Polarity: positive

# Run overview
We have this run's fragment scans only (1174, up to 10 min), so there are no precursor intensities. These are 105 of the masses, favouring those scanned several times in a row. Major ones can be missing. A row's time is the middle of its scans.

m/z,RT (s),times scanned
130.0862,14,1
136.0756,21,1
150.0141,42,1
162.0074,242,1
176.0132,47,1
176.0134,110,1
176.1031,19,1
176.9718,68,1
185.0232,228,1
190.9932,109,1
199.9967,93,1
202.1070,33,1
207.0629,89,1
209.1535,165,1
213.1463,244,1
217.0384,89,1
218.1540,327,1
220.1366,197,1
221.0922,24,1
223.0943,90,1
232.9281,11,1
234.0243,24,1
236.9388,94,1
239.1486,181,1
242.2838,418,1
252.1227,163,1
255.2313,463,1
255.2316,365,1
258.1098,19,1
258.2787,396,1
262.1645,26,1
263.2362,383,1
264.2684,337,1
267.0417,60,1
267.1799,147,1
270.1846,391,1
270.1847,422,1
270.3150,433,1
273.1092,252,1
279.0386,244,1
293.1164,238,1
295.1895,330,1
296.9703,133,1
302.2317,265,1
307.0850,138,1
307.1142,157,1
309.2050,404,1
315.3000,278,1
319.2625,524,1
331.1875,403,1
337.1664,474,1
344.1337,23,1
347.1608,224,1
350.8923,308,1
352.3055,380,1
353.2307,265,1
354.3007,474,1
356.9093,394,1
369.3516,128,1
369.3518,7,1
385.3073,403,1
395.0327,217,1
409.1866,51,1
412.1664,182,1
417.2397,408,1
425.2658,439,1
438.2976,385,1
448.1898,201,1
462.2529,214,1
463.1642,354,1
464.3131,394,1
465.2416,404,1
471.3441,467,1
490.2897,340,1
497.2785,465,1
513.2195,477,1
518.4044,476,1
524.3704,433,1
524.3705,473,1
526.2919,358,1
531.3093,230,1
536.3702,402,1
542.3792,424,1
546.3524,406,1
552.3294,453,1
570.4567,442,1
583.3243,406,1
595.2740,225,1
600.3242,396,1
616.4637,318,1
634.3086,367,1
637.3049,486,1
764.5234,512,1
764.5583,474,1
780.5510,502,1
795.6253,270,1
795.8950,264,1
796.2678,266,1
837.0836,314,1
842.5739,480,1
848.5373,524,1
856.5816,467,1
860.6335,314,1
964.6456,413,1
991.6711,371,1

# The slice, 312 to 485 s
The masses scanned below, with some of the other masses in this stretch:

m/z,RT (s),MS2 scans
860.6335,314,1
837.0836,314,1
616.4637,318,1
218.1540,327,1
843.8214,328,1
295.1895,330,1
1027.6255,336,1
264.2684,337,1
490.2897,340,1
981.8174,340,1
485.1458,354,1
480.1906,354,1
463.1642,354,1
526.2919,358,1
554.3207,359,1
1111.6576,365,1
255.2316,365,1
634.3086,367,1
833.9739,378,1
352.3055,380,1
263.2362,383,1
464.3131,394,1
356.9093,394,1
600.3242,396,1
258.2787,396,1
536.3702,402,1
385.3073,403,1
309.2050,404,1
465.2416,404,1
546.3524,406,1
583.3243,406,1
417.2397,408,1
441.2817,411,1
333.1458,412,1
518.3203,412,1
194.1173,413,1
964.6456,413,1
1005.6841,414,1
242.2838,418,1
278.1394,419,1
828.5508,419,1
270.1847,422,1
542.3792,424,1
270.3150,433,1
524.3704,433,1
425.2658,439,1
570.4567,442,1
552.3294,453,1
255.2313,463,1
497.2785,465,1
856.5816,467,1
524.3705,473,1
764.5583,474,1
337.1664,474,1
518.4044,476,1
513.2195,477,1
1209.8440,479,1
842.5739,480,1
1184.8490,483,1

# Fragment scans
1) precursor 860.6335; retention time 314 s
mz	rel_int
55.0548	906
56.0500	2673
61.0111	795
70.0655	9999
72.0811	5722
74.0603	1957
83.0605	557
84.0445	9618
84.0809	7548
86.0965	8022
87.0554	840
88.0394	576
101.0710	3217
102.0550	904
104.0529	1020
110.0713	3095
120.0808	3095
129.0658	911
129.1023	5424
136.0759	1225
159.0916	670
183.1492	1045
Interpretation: Small ions: 86.0965 C5H12N+, 84.0809 C5H10N+, 84.0445 C4H6NO+, 72.0811 C4H10N+, 70.0655 C4H8N+. Formula: undetermined. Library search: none.

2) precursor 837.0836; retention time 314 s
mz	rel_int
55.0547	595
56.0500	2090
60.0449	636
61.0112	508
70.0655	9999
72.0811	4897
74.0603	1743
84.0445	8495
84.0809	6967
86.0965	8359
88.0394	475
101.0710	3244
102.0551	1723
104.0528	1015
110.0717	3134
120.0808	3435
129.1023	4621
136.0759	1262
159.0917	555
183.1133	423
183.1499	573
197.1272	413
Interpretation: Small ions: 86.0965 C5H12N+, 84.0809 C5H10N+, 84.0445 C4H6NO+, 72.0811 C4H10N+, 70.0655 C4H8N+. Formula: undetermined. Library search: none.

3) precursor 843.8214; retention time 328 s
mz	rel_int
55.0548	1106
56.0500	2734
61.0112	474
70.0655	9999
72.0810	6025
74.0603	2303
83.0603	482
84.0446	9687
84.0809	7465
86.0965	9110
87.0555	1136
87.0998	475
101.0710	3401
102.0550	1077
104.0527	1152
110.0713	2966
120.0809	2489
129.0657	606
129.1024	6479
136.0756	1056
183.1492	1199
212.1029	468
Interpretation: Small ions: 129.1024 C6H13N2O+, 86.0965 C5H12N+, 84.0809 C5H10N+, 84.0446 C4H6NO+, 70.0655 C4H8N+. Formula: undetermined. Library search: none.

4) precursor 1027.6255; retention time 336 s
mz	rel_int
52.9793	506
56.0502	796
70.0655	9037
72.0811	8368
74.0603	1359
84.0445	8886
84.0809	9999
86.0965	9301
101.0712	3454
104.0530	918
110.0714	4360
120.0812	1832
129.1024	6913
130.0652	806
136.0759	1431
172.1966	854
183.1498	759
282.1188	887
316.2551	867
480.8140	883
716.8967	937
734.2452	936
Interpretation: Small ions: 86.0965 C5H12N+, 84.0809 C5H10N+, 84.0445 C4H6NO+, 72.0811 C4H10N+, 70.0655 C4H8N+. Formula: undetermined. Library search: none.

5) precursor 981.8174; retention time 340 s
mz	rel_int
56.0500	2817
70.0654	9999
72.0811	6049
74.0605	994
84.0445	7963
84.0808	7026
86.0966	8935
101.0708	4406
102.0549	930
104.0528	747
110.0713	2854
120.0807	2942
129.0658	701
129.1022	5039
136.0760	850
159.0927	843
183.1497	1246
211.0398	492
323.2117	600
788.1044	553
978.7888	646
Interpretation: Small ions: 86.0966 C5H12N+, 84.0808 C5H10N+, 84.0445 C4H6NO+, 72.0811 C4H10N+, 70.0654 C4H8N+. Formula: undetermined. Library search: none.

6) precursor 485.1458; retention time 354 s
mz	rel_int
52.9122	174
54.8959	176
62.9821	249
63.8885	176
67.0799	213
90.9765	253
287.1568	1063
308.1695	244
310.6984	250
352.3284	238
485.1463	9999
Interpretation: Best ion formula, uncertain: C20H32NaO8P2+. Another ion of the same compound would help confirm this.

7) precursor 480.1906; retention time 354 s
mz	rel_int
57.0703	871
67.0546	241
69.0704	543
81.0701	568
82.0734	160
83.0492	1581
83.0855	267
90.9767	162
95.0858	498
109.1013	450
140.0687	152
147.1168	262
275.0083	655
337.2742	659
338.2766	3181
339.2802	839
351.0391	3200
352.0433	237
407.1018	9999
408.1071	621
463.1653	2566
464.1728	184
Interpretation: Precursor loses NH3 to 463.1653. Best ion formula, uncertain: C20H36NO8P2+. Estimated probability 0.67.
Candidates for C20H32O8P2 [M+NH4]+, with the chance of each:
- 0.17 COP1(=O)OCC2(CO1)COP(=O)(Oc1ccc(C(C)(C)C)cc1C(C)(C)C)OC2 (in silico)
- 0.83 not listed

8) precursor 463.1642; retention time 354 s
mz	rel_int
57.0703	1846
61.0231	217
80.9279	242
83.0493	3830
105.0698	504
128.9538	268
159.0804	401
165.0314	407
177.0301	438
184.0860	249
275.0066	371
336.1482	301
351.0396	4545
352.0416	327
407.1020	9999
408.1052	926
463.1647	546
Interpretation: Precursor loses C4H8 to 407.1020. Likely formula C20H32O8P2 ([M+H]+, ion C20H33O8P2+). Estimated probability 0.75.
Candidates for C20H32O8P2 [M+H]+, with the chance of each:
- 0.16 COP1(=O)OCC2(CO1)COP(=O)(Oc1ccc(C(C)(C)C)cc1C(C)(C)C)OC2 (in silico)
- 0.84 not listed

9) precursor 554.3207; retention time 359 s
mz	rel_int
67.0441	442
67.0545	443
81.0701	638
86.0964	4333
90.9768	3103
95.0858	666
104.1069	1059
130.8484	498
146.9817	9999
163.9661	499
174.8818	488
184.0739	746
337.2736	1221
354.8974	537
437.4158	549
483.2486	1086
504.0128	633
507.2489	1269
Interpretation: Small ions: 104.1069 C5H14NO+, 95.0858 C7H11+, 86.0964 C5H12N+, 81.0701 C6H9+. Formula: undetermined. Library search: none.

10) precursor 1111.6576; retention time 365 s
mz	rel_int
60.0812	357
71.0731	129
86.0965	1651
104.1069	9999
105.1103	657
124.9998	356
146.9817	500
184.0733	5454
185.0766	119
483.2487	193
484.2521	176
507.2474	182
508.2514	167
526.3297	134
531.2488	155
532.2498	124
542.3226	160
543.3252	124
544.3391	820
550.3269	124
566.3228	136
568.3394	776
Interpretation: Best ion formula, uncertain: C56H100N2NaO14P2+. What was isolated is the M+2 isotope of that ion. Estimated probability 0.78.

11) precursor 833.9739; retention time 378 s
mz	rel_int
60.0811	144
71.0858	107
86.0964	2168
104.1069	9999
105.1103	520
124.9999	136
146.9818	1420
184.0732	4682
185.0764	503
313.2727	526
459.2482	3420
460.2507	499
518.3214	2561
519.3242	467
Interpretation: Small ions: 104.1069 C5H14NO+, 86.0964 C5H12N+. Formula: undetermined. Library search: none.

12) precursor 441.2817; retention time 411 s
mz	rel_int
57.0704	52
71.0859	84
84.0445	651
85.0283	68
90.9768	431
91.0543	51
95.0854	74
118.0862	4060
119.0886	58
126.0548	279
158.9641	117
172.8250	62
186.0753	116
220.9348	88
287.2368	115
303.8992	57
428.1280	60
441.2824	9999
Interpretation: Ion formula C22H42NaO7+; adduct and structure open. Another ion of the same compound would help confirm this.

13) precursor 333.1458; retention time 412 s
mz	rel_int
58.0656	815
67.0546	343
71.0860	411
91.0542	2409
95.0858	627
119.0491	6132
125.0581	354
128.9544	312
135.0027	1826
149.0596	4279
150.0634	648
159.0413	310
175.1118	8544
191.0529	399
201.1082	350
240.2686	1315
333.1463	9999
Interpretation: Small ions: 95.0858 C7H11+, 91.0542 C7H7+, 58.0656 C3H8N+. Formula: undetermined. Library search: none.

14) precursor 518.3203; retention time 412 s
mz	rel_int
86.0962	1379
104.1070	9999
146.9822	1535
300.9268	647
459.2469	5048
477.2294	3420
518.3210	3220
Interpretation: Precursor loses C3H9N to 459.2469. Likely the lipid LPC 16:0 (C24H50NO7P, [M+Na]+). Estimated probability 0.71.

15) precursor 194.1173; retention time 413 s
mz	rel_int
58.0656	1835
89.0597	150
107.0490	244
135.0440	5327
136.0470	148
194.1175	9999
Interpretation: Precursor loses C3H9N to 135.0440. [M]+ of C11H16NO2; best candidate, uncertain: (4-carboxyphenyl)methyl-trimethylazanium, C[N+](C)(C)Cc1ccc(C(=O)O)cc1. Estimated probability 0.58.
Candidates for C11H16NO2 [M]+, with the chance of each:
- 0.58 (4-carboxyphenyl)methyl-trimethylazanium, C[N+](C)(C)Cc1ccc(C(=O)O)cc1
- 0.06 (3-carboxyphenyl)methyl-trimethylazanium, C[N+](C)(C)Cc1cccc(C(=O)O)c1
- 0.36 not listed

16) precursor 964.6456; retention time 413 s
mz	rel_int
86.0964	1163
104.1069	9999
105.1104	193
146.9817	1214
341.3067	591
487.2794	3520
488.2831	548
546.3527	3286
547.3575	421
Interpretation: Best ion formula, uncertain: C46H97N2O14P2+. What was isolated is the M+1 isotope of that ion. Estimated probability 0.81.

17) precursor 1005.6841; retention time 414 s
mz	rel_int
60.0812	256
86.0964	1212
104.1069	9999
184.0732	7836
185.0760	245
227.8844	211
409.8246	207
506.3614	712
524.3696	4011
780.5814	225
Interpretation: Small ions: 104.1069 C5H14NO+, 86.0964 C5H12N+. Formula: undetermined. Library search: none.

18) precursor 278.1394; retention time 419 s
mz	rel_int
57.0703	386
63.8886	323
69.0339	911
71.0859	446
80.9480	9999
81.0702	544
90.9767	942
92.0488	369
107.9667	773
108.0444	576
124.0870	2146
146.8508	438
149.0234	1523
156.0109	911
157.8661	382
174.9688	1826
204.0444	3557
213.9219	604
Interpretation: Small ions: 124.0870 C6H10N3+, 108.0444 C6H6NO+, 81.0702 C6H9+, 69.0339 C4H5O+. Formula: undetermined. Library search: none.

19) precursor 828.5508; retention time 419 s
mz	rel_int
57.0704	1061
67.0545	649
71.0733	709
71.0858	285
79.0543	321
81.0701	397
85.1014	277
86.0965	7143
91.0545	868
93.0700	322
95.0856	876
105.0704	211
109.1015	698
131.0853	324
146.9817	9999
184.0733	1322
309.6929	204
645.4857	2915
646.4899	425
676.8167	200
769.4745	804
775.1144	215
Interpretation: Likely formula C46H80NO8P ([M+Na]+, ion C46H80NNaO8P+). Estimated probability 0.82. Class: Glycerophospholipids.

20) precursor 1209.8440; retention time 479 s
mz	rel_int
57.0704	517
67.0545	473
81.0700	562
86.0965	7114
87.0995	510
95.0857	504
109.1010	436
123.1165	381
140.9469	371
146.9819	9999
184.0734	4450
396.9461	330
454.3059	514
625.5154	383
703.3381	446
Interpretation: Small ions: 95.0857 C7H11+, 86.0965 C5H12N+, 81.0700 C6H9+, 57.0704 C4H9+. Formula: undetermined. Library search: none.

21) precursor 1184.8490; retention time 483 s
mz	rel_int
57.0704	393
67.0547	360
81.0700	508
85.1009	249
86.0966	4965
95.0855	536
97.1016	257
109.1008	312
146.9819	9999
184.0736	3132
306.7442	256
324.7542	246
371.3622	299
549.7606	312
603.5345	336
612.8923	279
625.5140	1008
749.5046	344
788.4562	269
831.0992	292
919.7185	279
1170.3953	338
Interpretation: Small ions: 95.0855 C7H11+, 86.0966 C5H12N+, 81.0700 C6H9+. Formula: undetermined. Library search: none.

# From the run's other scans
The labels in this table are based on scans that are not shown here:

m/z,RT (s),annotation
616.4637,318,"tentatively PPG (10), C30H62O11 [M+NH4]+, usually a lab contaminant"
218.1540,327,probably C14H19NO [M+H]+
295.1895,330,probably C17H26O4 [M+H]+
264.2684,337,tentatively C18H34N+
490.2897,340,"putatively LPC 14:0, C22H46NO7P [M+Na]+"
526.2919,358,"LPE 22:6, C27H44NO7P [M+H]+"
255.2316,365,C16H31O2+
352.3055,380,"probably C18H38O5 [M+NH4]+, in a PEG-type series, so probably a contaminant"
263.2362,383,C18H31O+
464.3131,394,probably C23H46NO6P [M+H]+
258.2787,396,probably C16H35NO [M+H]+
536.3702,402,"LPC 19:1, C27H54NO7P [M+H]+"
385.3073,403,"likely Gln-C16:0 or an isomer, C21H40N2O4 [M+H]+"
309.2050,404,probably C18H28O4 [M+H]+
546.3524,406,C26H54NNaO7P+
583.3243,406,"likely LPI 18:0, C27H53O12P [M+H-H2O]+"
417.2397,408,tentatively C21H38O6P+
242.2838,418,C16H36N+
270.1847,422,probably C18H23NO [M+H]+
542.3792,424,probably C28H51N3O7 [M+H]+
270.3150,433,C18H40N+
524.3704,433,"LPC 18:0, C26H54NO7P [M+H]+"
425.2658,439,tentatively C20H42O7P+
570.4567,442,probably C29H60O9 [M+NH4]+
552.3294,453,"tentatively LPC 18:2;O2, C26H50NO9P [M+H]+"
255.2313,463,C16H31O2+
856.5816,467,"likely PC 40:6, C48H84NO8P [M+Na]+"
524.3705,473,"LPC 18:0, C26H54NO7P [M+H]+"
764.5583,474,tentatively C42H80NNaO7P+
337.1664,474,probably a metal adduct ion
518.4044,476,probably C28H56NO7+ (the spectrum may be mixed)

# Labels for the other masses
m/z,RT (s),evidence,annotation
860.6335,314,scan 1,unlabelled
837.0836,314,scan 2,unlabelled
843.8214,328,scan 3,unlabelled
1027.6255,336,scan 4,unlabelled
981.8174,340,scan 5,unlabelled
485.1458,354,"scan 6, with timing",probably [M+Na]+ of the molecule that gives 463.1642 (C20H32O8P2)
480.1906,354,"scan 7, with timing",probably [M+NH4]+ of the molecule that gives 463.1642 (C20H32O8P2)
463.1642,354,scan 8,probably C20H32O8P2 [M+H]+
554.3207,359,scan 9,unlabelled
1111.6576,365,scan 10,perhaps an isotope peak of C56H100N2NaO14P2+
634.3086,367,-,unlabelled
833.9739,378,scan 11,unlabelled
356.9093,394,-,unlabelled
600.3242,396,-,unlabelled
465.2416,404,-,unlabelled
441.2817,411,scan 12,probably C22H42NaO7+
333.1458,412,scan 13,unlabelled
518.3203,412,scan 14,"likely LPC 16:0, C24H50NO7P [M+Na]+"
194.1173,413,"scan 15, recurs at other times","tentatively (4-carboxyphenyl)methyl-trimethylazanium, C11H16NO2 [M]+, usually a lab contaminant (perhaps background, or a peak's tail)"
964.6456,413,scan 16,perhaps an isotope peak of C46H97N2O14P2+
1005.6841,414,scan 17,unlabelled
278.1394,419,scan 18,unlabelled
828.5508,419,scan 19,probably C46H80NO8P [M+Na]+
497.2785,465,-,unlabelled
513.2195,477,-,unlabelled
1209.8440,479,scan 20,unlabelled
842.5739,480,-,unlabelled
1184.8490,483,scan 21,unlabelled

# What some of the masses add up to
- At 354 s, 3 masses probably come from one molecule, C20H32O8P2: 463.1642 [M+H]+, 485.1458 [M+Na]+ and 480.1906 [M+NH4]+.